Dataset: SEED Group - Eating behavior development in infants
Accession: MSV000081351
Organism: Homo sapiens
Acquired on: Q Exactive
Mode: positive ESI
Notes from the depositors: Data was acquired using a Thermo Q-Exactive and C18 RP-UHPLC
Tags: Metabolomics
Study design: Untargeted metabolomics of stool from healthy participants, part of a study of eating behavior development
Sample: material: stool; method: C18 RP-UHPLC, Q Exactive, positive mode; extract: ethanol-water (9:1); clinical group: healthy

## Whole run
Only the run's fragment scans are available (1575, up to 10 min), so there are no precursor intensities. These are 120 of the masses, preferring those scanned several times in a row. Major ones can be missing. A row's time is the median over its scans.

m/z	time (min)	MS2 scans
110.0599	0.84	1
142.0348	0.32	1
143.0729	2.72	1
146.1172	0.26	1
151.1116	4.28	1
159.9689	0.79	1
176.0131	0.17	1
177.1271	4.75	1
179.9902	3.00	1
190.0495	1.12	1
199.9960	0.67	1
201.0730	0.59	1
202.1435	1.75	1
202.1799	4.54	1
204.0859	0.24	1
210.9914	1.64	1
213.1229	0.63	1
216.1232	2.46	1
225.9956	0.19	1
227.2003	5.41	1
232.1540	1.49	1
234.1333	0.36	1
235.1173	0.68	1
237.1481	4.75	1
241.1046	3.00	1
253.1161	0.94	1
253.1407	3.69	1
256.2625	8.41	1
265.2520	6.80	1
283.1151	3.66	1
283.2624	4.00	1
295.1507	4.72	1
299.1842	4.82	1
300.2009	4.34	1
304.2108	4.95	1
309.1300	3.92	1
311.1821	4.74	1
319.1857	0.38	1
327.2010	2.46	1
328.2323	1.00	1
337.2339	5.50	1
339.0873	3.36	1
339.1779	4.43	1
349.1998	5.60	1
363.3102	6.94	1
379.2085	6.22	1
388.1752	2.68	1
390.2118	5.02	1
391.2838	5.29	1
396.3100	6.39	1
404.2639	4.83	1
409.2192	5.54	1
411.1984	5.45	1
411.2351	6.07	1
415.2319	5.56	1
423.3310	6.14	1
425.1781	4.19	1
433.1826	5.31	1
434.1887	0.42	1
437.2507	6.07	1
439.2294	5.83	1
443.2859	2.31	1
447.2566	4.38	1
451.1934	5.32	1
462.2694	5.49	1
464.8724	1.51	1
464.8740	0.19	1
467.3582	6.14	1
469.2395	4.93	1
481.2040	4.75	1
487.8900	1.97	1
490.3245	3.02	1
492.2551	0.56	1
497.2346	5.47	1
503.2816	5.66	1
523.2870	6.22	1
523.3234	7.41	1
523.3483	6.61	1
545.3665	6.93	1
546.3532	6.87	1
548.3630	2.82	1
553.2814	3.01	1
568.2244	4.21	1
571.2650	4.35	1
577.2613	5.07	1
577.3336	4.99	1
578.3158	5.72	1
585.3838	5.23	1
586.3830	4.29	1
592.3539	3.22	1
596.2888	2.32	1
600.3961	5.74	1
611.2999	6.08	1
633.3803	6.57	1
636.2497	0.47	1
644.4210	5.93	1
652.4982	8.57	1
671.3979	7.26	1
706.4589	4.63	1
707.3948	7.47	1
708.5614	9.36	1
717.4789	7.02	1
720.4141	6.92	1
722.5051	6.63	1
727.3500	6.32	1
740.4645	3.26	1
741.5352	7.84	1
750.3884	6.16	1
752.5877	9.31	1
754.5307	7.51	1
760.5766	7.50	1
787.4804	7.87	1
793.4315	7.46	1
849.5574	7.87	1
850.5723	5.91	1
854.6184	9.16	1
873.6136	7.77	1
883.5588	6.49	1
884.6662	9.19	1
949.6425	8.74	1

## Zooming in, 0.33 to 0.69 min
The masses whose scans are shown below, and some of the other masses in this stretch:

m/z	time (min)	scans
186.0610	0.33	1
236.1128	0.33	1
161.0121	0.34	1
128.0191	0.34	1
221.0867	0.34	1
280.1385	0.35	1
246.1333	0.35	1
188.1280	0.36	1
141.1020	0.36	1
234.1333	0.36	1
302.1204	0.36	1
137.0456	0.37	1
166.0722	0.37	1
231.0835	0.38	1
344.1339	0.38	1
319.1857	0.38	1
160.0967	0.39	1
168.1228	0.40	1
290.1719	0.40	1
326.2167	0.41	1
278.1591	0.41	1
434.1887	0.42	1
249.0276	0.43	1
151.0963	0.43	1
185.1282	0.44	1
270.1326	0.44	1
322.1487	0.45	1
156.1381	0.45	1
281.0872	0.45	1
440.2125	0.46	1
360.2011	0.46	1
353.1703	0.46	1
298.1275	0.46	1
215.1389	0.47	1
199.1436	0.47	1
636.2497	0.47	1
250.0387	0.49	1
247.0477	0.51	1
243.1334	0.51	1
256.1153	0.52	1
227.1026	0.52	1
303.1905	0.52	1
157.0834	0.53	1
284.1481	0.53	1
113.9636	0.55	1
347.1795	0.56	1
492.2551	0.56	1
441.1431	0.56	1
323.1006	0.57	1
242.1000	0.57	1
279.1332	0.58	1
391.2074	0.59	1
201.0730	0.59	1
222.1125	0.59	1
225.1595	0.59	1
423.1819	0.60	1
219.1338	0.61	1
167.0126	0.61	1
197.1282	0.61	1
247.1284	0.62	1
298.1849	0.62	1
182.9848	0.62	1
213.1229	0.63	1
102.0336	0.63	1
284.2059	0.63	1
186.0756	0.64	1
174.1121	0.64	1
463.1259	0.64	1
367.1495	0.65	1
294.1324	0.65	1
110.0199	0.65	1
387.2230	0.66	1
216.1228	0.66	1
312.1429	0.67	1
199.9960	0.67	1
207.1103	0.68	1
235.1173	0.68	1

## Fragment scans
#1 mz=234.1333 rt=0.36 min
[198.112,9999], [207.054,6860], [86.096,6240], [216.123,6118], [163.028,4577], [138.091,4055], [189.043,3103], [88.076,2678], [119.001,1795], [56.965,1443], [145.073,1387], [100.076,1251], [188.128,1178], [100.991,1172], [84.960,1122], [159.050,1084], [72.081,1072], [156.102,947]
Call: C10H20NO5+; most likely C10H19NO5 as [M+H]+. No structure assigned.
Assigned peaks: 72.081 = C4H10N+; 86.096 = C5H12N+; 88.076 = C4H10NO+; 100.076 = C5H10NO+; 138.091 = C8H12NO+; 156.102 = C8H14NO2+ (loss of C2H6O3); 188.128 = C9H18NO3+ (loss of CH2O2); 198.112 = C10H16NO3+ (loss of 2 H2O); 216.123 = C10H18NO4+ (loss of H2O)

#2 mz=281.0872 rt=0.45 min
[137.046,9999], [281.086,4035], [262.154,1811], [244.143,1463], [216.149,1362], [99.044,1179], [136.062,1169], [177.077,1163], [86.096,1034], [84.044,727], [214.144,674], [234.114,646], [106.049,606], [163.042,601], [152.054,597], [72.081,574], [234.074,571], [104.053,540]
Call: Low-mass fragments fit 137.046 C5H5N4O+, 136.062 C5H6N5+, 99.044 C5H7O2+, 84.044 C4H6NO+, 72.081 C4H10N+.

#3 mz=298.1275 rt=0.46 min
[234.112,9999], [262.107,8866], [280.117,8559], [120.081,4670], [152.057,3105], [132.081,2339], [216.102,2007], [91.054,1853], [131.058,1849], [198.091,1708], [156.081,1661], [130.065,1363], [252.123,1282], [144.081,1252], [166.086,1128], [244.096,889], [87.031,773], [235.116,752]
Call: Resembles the [M+H]+ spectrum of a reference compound (O=CC(NC(Cc1ccccc1)C(=O)O)C(O)C(O)C(O)CO, m/z 328.1391); the precursor differs by -CH2O. (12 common, 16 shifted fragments) So [M+H]+ of C14H19NO6. The scaffold is a hypothesis.
Assigned peaks: 91.054 = C7H7+; 120.081 = C8H10N+; 130.065 = C9H8N+; 132.081 = C9H10N+; 144.081 = C10H10N+; 156.081 = C11H10N+; 166.086 = C9H12NO2+; 198.091 = C13H12NO+; 216.102 = C13H14NO2+; 234.112 = C13H16NO3+ (loss of CH2O2 + H2O); 244.096 = C14H14NO3+ (loss of 3 H2O); 252.123 = C13H18NO4+ (loss of CH2O2); 262.107 = C14H16NO4+ (loss of 2 H2O); 280.117 = C14H18NO5+ (loss of H2O)

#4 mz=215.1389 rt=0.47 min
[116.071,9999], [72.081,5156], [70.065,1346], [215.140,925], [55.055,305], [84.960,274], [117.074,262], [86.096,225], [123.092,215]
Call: C10H18N2O3, seen as [M+H]+. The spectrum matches Valylproline, CC(C)C(N)C(=O)N1CCCC1C(=O)O (MSI level 2). Compound class: Organic acids and derivatives > Carboxylic acids and derivatives.
Assigned peaks: 55.055 = C4H7+; 70.065 = C4H8N+ pyrrolinium (proline/pyrrolidine immonium); 72.081 = C4H10N+ valine immonium; 86.096 = C5H12N+; 116.071 = C5H10NO2+ (loss of C5H9NO); 215.140 = C10H19N2O3+ precursor

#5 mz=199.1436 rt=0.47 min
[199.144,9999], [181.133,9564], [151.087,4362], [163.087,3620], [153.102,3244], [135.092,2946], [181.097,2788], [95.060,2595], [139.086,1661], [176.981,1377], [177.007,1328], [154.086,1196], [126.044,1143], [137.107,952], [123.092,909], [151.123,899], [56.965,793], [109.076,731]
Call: C10H19N2O2+; most likely C10H18N2O2 as [M+H]+. No structure assigned.
Assigned peaks: 95.060 = C5H7N2+; 109.076 = C6H9N2+ (loss of C4H10O2); 123.092 = C7H11N2+ (loss of C3H8O2); 135.092 = C8H11N2+; 137.107 = C8H13N2+ (loss of C2H6O2); 139.086 = C7H11N2O+ (loss of C3H8O); 151.087 = C8H11N2O+; 151.123 = C9H15N2+ (loss of CH4O2); 153.102 = C8H13N2O+ (loss of C2H6O); 154.086 = C8H12NO2+ (loss of C2H7N); 181.133 = C10H17N2O+ (loss of H2O); 199.144 = C10H19N2O2+ precursor

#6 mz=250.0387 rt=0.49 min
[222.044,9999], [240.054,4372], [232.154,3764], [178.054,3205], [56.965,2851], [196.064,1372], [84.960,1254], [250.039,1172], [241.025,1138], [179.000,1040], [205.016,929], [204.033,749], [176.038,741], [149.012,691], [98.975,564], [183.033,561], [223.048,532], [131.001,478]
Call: Reads as calcium adduct ion (CaC10H12NO4+).

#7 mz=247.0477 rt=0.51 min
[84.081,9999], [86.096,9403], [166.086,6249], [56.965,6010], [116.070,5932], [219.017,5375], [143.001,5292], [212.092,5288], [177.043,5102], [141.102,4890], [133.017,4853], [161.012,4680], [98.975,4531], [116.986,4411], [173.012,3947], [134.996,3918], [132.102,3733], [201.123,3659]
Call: Mass differences fit C2H4 to 219.017. Low-mass fragments fit 116.070 C5H10NO2+, 84.081 C5H10N+. Possible markers: 84.081 (lysine or pipecolate immonium).

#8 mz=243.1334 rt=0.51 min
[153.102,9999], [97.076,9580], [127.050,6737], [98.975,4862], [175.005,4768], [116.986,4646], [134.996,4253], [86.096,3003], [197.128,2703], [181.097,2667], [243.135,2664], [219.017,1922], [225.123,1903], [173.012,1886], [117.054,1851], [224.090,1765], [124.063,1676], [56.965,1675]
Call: C11H19N2O4+; most likely C11H18N2O4 as [M+H]+. No structure assigned.
Assigned peaks: 86.096 = C5H12N+; 97.076 = C5H9N2+; 117.054 = C5H9O3+; 124.063 = C6H8N2O+•; 127.050 = C5H7N2O2+; 153.102 = C8H13N2O+ (loss of C3H6O3); 181.097 = C9H13N2O2+ (loss of C2H6O2); 197.128 = C10H17N2O2+ (loss of CH2O2); 225.123 = C11H17N2O3+ (loss of H2O); 243.135 = C11H19N2O4+ precursor

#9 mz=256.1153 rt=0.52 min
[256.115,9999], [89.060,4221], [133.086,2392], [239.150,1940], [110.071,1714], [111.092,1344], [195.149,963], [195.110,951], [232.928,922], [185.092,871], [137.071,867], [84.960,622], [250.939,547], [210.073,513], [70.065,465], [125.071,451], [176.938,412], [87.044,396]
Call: Best ion formula, uncertain: C10H19NNaO5+.

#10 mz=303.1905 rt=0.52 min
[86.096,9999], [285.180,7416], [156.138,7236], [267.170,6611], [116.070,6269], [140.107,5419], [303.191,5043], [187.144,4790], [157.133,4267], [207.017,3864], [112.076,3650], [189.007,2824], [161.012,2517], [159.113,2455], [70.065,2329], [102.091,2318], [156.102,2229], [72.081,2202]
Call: Best ion formula, uncertain: C14H27N2O5+. A better scan would help confirm this.
Assigned peaks: 70.065 = C4H8N+; 72.081 = C4H10N+; 86.096 = C5H12N+; 102.091 = C5H12NO+; 112.076 = C6H10NO+; 116.070 = C5H10NO2+; 140.107 = C8H14NO+; 156.102 = C8H14NO2+; 156.138 = C9H18NO+; 157.133 = C8H17N2O+; 159.113 = C7H15N2O2+; 187.144 = C9H19N2O2+; 267.170 = C14H23N2O3+ (loss of 2 H2O); 285.180 = C14H25N2O4+ (loss of H2O); 303.191 = C14H27N2O5+ precursor

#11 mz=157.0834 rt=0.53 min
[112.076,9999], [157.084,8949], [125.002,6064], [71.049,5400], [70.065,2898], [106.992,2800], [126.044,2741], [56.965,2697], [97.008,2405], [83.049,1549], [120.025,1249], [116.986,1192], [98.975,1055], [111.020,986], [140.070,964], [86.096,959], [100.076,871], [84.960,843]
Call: Low-mass fragments fit 112.076 C6H10NO+, 100.076 C5H10NO+, 83.049 C5H7O+.

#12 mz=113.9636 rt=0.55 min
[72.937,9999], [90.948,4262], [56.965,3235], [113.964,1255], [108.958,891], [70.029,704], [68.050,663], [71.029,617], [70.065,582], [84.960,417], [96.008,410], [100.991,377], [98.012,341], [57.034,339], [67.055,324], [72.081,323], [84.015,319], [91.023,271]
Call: Reads as iron adduct ion (FeC2H4NO+).

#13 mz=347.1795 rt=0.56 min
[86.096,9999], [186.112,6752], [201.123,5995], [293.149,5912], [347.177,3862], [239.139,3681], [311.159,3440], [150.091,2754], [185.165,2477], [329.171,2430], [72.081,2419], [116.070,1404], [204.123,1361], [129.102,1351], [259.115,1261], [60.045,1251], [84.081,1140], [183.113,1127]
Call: C15H27N2O7+; most likely C15H26N2O7 as [M+H]+. No structure assigned.
Assigned peaks: 60.045 = C2H6NO+; 72.081 = C4H10N+; 84.081 = C5H10N+; 86.096 = C5H12N+; 116.070 = C5H10NO2+; 129.102 = C6H13N2O+; 150.091 = C9H12NO+; 183.113 = C9H15N2O2+; 185.165 = C10H21N2O+; 186.112 = C9H16NO3+; 201.123 = C9H17N2O3+; 204.123 = C9H18NO4+; 239.139 = C12H19N2O3+; 293.149 = C15H21N2O4+ (loss of 3 H2O); 311.159 = C15H23N2O5+ (loss of 2 H2O); 329.171 = C15H25N2O6+ (loss of H2O)

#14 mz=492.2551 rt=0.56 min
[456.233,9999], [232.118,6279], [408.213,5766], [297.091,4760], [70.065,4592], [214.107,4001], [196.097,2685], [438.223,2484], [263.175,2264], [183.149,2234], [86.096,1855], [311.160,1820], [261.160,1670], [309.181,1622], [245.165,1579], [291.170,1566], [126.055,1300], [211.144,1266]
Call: C21H38N3O10+; most likely C21H37N3O10 as [M+H]+. No structure assigned. A better scan would help confirm this.
Possible structures for C21H37N3O10 [M+H]+ (probability): CC(C)CC(NCC(=O)C(O)C(O)C(O)CO)C(=O)NC(C(=O)N1CCCC1C(=O)O)C(C)O (in silico) (0.07); CCC(C)C(NCC(=O)C(O)C(O)C(O)CO)C(=O)NC(C(=O)N1CCCC1C(=O)O)C(C)O (in silico) (0.03); not listed (0.90)
Assigned peaks: 70.065 = C4H8N+; 86.096 = C5H12N+; 126.055 = C6H8NO2+; 183.149 = C10H19N2O+; 196.097 = C10H14NO3+; 211.144 = C11H19N2O2+; 214.107 = C10H16NO4+; 232.118 = C10H18NO5+; 245.165 = C15H21N2O+; 261.160 = C15H21N2O2+; 263.175 = C15H23N2O2+; 309.181 = C16H25N2O4+; 311.160 = C15H23N2O5+; 408.213 = C20H30N3O6+; 438.223 = C21H32N3O7+ (loss of 3 H2O); 456.233 = C21H34N3O8+ (loss of 2 H2O)

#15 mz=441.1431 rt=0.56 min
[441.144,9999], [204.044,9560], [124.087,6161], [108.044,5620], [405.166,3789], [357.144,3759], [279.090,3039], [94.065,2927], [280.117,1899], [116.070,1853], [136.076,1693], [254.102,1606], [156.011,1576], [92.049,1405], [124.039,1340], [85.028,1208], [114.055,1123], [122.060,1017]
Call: Tentatively Cc1cc(C)nc(NS(=O)(=O)c2ccc(NC3OC(CO)C(O)C(O)C3O)cc2)n1 (C18H24N4O7S, [M+H]+). Likely class: Benzene and substituted derivatives.
Possible structures for C18H24N4O7S [M+H]+ (probability): Cc1cc(C)nc(NS(=O)(=O)c2ccc(NC3OC(CO)C(O)C(O)C3O)cc2)n1 (0.69); not listed (0.31)
Assigned peaks: 85.028 = C4H5O2+; 92.049 = C6H6N+; 94.065 = C6H8N+; 108.044 = C6H6NO+; 114.055 = C5H8NO2+; 116.070 = C5H10NO2+; 122.060 = C7H8NO+; 124.039 = C6H6NO2+; 124.087 = C6H10N3+; 136.076 = C8H10NO+; 156.011 = C6H6NO2S+; 254.102 = C12H16NO5+; 279.090 = C12H15N4O2S+; 280.117 = C14H18NO5+; 441.144 = C18H25N4O7S+ precursor

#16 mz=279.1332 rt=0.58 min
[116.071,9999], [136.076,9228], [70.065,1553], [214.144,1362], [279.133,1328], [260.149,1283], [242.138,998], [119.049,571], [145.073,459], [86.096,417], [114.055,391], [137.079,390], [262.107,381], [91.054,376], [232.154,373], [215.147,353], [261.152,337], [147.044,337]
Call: C14H18N2O4, seen as [M+H]+. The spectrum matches tyrosyl-proline, NC(Cc1ccc(O)cc1)C(=O)N1CCCC1C(=O)O (MSI level 2). (Organic acids and derivatives / Carboxylic acids and derivatives).
Assigned peaks: 70.065 = C4H8N+ pyrrolinium (proline/pyrrolidine immonium); 86.096 = C5H12N+; 91.054 = C7H7+ benzyl/tropylium; 114.055 = C5H8NO2+; 116.071 = C5H10NO2+; 119.049 = C8H7O+; 136.076 = C8H10NO+ tyrosine immonium; 147.044 = C9H7O2+; 262.107 = C14H16NO4+ (loss of NH3); 279.133 = C14H19N2O4+ precursor

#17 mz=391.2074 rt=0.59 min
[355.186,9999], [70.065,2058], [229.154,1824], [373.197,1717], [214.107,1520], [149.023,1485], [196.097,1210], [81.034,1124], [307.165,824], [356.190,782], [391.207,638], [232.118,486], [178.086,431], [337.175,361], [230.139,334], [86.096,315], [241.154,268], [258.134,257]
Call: C17H31N2O8+; most likely C17H30N2O8 as [M+H]+. No structure assigned. Likely class: Carboxylic acids and derivatives.
Possible structures for C17H30N2O8 [M+H]+ (probability): CC(C)CC(NC(=O)C1CCCN1CC(=O)C(O)C(O)C(O)CO)C(=O)O (in silico) (0.06); CCC(C)C(NC(=O)C1CCCN1CC(=O)C(O)C(O)C(O)CO)C(=O)O (in silico) (0.05); not listed (0.89)
Assigned peaks: 70.065 = C4H8N+; 81.034 = C5H5O+; 149.023 = C8H5O3+; 178.086 = C10H12NO2+; 196.097 = C10H14NO3+; 214.107 = C10H16NO4+; 229.154 = C11H21N2O3+; 232.118 = C10H18NO5+; 307.165 = C16H23N2O4+; 355.186 = C17H27N2O6+ (loss of 2 H2O); 373.197 = C17H29N2O7+ (loss of H2O); 391.207 = C17H31N2O8+ precursor

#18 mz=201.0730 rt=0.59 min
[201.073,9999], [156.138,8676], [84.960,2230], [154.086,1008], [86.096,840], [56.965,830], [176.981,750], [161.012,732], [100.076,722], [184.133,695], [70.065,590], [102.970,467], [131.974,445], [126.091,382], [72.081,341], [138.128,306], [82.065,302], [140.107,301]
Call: Best ion formula, uncertain: C7H14NaO5+. This ion alone may not settle the call. Some main peaks are unassigned, so the spectrum may be mixed.

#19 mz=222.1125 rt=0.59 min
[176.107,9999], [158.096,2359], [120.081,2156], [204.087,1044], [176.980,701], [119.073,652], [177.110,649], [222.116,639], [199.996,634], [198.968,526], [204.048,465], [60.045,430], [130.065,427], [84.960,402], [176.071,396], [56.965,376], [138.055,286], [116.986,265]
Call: C12H16NO3+; most likely C12H15NO3 as [M+H]+. No structure assigned.
Assigned peaks: 60.045 = C2H6NO+; 120.081 = C8H10N+; 130.065 = C9H8N+ (loss of C3H8O3); 158.096 = C11H12N+ (loss of CH2O2 + H2O); 176.107 = C11H14NO+ (loss of CH2O2)

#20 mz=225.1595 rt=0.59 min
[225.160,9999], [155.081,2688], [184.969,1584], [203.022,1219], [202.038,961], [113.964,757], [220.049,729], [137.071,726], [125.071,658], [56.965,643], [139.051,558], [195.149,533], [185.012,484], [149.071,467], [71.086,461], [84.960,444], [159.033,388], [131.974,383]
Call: Best ion formula, uncertain: C12H21N2O2+.

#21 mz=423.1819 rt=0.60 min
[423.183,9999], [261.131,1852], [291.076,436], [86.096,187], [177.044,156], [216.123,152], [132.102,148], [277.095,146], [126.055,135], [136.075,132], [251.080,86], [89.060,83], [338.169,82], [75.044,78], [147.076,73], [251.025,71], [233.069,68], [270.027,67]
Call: Mass differences fit C6H10O5 to 261.131. Low-mass fragments fit 136.075 C8H10NO+, 132.102 C6H14NO2+, 126.055 C6H8NO2+, 86.096 C5H12N+.

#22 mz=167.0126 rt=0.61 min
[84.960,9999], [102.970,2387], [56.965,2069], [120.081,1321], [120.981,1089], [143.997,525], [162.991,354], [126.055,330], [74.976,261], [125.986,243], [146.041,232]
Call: Reads as calcium adduct ion (CaC5H7N2O2+).

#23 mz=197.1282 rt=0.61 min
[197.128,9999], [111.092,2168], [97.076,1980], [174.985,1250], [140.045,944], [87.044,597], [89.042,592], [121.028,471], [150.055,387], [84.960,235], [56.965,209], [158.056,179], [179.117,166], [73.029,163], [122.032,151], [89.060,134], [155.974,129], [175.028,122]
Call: C10H17N2O2+; most likely C10H16N2O2 as [M+H]+. No structure assigned.
Assigned peaks: 73.029 = C3H5O2+; 87.044 = C4H7O2+; 97.076 = C5H9N2+; 111.092 = C6H11N2+ (loss of C4H6O2); 179.117 = C10H15N2O+ (loss of H2O); 197.128 = C10H17N2O2+ precursor

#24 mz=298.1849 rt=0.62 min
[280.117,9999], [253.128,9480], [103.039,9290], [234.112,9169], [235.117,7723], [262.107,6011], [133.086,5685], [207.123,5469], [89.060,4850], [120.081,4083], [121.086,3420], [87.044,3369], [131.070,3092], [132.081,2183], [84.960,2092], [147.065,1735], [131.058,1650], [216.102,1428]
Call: Best ion formula, uncertain: C12H28NO7+. A better scan would help confirm this.
Assigned peaks: 87.044 = C4H7O2+; 89.060 = C4H9O2+; 103.039 = C4H7O3+; 121.086 = C5H13O3+; 131.070 = C6H11O3+; 147.065 = C6H11O4+; 207.123 = C9H19O5+ (loss of C3H9NO2); 235.117 = C10H19O6+; 253.128 = C10H21O7+ (loss of C2H7N)

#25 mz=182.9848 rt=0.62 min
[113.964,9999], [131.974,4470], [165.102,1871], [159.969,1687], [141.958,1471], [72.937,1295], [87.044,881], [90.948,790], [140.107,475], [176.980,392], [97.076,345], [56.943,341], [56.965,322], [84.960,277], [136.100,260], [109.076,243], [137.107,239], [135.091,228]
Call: Reads as inorganic or metal-containing ion.

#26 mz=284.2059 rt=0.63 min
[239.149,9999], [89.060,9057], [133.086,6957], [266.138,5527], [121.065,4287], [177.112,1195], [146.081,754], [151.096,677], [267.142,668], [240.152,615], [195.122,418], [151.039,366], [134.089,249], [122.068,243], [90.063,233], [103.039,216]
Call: Tentatively 3,6,9,12,15-Pentaoxaheptadecan-1-ol, CCOCCOCCOCCOCCOCCO (C12H26O6, [M+NH4]+). Likely class: Organooxygen compounds.
Possible structures for C12H26O6 [M+NH4]+ (probability): 3,6,9,12,15-Pentaoxaheptadecan-1-ol, CCOCCOCCOCCOCCOCCO (0.52); not listed (0.48)
Assigned peaks: 89.060 = C4H9O2+; 121.065 = C8H9O+; 151.096 = C6H15O4+; 195.122 = C8H19O5+ (loss of C4H11NO); 239.149 = C10H23O6+ (loss of C2H7N)

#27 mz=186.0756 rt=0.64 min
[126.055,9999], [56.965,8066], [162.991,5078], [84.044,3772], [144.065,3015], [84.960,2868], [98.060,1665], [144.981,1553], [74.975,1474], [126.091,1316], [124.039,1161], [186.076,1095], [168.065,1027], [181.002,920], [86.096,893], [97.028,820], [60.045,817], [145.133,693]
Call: Composition C8H12NO4+; not identified further.
Assigned peaks: 60.045 = C2H6NO+; 84.044 = C4H6NO+; 86.096 = C5H12N+ (loss of C3O4); 97.028 = C5H5O2+ (loss of C3H7NO2); 98.060 = C5H8NO+ (loss of C3H4O3); 124.039 = C6H6NO2+ (loss of C2H6O2); 126.055 = C6H8NO2+ (loss of C2H4O2); 144.065 = C6H10NO3+ (loss of C2H2O); 168.065 = C8H10NO3+ (loss of H2O); 186.076 = C8H12NO4+ precursor

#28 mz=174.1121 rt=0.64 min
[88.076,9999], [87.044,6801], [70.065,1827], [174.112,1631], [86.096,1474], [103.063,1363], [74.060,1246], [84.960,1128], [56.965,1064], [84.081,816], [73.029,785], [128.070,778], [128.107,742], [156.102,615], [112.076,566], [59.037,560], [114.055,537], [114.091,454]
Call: Composition C8H16NO3+; not identified further.
Assigned peaks: 70.065 = C4H8N+; 73.029 = C3H5O2+; 74.060 = C3H8NO+; 84.081 = C5H10N+ (loss of C3H6O3); 86.096 = C5H12N+ (loss of C3H4O3); 87.044 = C4H7O2+ (loss of C4H9NO); 88.076 = C4H10NO+ (loss of C4H6O2); 112.076 = C6H10NO+ (loss of C2H6O2); 114.055 = C5H8NO2+ (loss of C3H8O); 114.091 = C6H12NO+ (loss of C2H4O2); 128.070 = C6H10NO2+ (loss of C2H6O); 128.107 = C7H14NO+ (loss of CH2O2); 156.102 = C8H14NO2+ (loss of H2O); 174.112 = C8H16NO3+ precursor

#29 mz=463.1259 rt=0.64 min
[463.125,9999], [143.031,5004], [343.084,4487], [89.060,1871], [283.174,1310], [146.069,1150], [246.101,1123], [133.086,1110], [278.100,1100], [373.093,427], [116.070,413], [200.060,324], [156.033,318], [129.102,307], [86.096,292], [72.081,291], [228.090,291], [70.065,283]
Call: Elutes with scan 15, and the two masses fit one molecule, C18H24N4O7S, as [M+H]+ there and [M+Na]+ here. Tentatively Cc1cc(C)nc(NS(=O)(=O)c2ccc(NC3OC(CO)C(O)C(O)C3O)cc2)n1 (C18H24N4O7S, [M+Na]+). Likely class: Benzene and substituted derivatives. This ion alone may not settle the call.
Assigned peaks: 70.065 = C4H8N+; 72.081 = C4H10N+; 86.096 = C5H12N+; 89.060 = C4H9O2+; 116.070 = C5H10NO2+; 129.102 = C6H13N2O+; 143.031 = C4H8NaO4+; 146.069 = C6H9N3Na+; 156.033 = C3H10NO4S+; 228.090 = C7H18NO5S+; 246.101 = C14H13N3Na+; 278.100 = C12H17NNaO5+; 373.093 = C15H18N4NaO4S+ (loss of C3H6O3); 463.125 = C18H24N4NaO7S+ precursor

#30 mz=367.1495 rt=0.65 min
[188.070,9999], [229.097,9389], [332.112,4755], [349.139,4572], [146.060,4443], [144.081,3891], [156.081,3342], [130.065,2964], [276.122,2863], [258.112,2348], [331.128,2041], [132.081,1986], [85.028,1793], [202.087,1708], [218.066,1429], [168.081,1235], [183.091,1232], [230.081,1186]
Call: Level 3: C17H22N2O7 | [M+H]+ | 1-beta-D-Glucopyranosyl-L-tryptophan or isomer | NC(Cc1cn(C2OC(CO)C(O)C(O)C2O)c2ccccc12)C(=O)O. (Nucleosides, nucleotides, and analogues / Nucleoside and nucleotide analogues).
Assigned peaks: 85.028 = C4H5O2+; 130.065 = C9H8N+; 132.081 = C9H10N+; 144.081 = C10H10N+; 146.060 = C9H8NO+; 156.081 = C11H10N+; 168.081 = C12H10N+; 183.091 = C12H11N2+; 188.070 = C11H10NO2+; 202.087 = C12H12NO2+; 218.066 = C8H12NO6+; 229.097 = C13H13N2O2+; 230.081 = C13H12NO3+; 258.112 = C15H16NO3+; 276.122 = C15H18NO4+ (loss of C2H5NO3); 332.112 = C17H18NO6+ (loss of H2O + NH3)

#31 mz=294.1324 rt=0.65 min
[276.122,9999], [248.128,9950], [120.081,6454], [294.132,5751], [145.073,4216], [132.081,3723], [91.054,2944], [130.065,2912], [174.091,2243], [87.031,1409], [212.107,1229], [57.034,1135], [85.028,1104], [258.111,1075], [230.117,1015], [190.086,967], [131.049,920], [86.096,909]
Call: Composition C15H20NO5+; not identified further.
Assigned peaks: 57.034 = C3H5O+; 85.028 = C4H5O2+; 86.096 = C5H12N+; 91.054 = C7H7+; 120.081 = C8H10N+; 130.065 = C9H8N+; 131.049 = C9H7O+; 132.081 = C9H10N+; 174.091 = C11H12NO+; 190.086 = C11H12NO2+; 212.107 = C14H14NO+; 230.117 = C14H16NO2+ (loss of CH2O2 + H2O); 248.128 = C14H18NO3+ (loss of CH2O2); 258.111 = C15H16NO3+ (loss of 2 H2O); 276.122 = C15H18NO4+ (loss of H2O); 294.132 = C15H20NO5+ precursor

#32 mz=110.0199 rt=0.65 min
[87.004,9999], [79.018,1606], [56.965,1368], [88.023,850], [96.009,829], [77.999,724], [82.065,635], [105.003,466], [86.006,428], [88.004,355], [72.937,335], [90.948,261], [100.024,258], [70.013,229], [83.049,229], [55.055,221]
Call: Reads as inorganic or metal-containing ion. A better scan would help confirm this.

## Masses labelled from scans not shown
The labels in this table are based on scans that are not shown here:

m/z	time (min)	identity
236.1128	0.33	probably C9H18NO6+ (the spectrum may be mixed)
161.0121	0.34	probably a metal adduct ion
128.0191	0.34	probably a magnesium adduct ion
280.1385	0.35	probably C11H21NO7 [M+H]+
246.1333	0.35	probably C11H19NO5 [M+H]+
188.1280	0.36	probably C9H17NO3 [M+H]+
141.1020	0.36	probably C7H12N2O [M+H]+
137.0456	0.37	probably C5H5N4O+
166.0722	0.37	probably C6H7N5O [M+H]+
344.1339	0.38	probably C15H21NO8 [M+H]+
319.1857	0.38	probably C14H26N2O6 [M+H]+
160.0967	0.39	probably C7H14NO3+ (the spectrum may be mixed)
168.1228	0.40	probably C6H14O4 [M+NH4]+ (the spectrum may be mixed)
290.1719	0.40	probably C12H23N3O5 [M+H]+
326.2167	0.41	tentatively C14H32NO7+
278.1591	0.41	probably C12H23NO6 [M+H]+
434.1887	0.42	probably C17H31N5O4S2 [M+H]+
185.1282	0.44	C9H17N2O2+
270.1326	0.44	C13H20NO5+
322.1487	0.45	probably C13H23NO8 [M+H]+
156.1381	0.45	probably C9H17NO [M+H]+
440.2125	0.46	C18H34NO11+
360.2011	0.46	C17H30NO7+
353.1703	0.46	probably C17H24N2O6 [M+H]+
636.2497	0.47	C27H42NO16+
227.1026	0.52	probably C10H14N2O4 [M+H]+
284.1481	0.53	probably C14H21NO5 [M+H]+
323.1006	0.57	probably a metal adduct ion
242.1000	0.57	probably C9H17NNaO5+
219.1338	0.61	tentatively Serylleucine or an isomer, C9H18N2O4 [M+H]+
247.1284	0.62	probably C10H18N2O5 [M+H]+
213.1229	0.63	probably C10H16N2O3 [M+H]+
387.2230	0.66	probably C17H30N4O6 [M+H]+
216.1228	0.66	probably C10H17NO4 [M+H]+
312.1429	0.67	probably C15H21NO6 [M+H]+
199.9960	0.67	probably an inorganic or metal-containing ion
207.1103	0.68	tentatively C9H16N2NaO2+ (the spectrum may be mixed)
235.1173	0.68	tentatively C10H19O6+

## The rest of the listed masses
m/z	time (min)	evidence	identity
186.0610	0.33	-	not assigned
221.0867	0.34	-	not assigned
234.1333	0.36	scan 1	probably C10H19NO5 [M+H]+
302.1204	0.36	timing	probably [M+Na]+ of the molecule that gives 280.1385 (C11H21NO7)
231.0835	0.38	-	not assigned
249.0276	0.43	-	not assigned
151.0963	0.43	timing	probably [M+H]+ of the molecule that gives 168.1228 (C6H14O4)
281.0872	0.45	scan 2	not assigned
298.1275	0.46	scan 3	probably C14H19NO6 [M+H]+
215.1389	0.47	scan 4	putatively Valylproline, C10H18N2O3 [M+H]+
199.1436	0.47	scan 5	probably C10H18N2O2 [M+H]+
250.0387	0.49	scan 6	probably a calcium adduct ion
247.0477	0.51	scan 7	not assigned
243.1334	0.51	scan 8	probably C11H18N2O4 [M+H]+
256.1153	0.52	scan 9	tentatively C10H19NNaO5+
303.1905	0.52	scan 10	tentatively C14H27N2O5+
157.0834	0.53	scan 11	not assigned
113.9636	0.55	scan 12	probably an iron adduct ion
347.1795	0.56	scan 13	probably C15H26N2O7 [M+H]+
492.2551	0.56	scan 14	probably C21H37N3O10 [M+H]+
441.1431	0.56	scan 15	tentatively Cc1cc(C)nc(NS(=O)(=O)c2ccc(NC3OC(CO)C(O)C(O)C3O)cc2)n1, C18H24N4O7S [M+H]+
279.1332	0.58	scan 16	putatively tyrosyl-proline, C14H18N2O4 [M+H]+
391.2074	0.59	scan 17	probably C17H30N2O8 [M+H]+
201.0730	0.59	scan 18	tentatively C7H14NaO5+ (the spectrum may be mixed)
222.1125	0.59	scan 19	probably C12H15NO3 [M+H]+
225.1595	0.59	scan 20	tentatively C12H21N2O2+
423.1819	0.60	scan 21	not assigned
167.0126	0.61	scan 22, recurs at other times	probably a calcium adduct ion (perhaps background, or a peak's tail)
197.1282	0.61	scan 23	probably C10H16N2O2 [M+H]+
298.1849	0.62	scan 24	tentatively C12H28NO7+
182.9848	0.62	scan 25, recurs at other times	probably an inorganic or metal-containing ion (perhaps background, or a peak's tail)
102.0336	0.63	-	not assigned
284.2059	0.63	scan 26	tentatively 3,6,9,12,15-Pentaoxaheptadecan-1-ol, C12H26O6 [M+NH4]+, usually a lab contaminant
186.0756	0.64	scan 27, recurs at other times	C8H12NO4+ (perhaps background, or a peak's tail)
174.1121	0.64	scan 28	C8H16NO3+
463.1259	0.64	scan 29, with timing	probably [M+Na]+ of the molecule that gives 441.1431 (C18H24N4O7S)
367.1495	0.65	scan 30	tentatively 1-beta-D-Glucopyranosyl-L-tryptophan or an isomer, C17H22N2O7 [M+H]+
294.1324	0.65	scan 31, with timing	probably [M+H-H2O]+ of the molecule that gives 312.1429 (C15H21NO6)
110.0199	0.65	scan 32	probably an inorganic or metal-containing ion

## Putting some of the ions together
- At 0.35 min, 2 masses probably come from one molecule, C11H21NO7: 280.1385 [M+H]+ and 302.1204 [M+Na]+.
- At 0.40 min, 2 masses probably come from one molecule, C6H14O4: 168.1228 [M+NH4]+ and 151.0963 [M+H]+.
- At 0.56 min, 2 masses probably come from one molecule, tentatively Cc1cc(C)nc(NS(=O)(=O)c2ccc(NC3OC(CO)C(O)C(O)C3O)cc2)n1 (C18H24N4O7S): 441.1431 [M+H]+ and 463.1259 [M+Na]+.
- At 0.67 min, 2 masses probably come from one molecule, C15H21NO6: 312.1429 [M+H]+ and 294.1324 [M+H-H2O]+.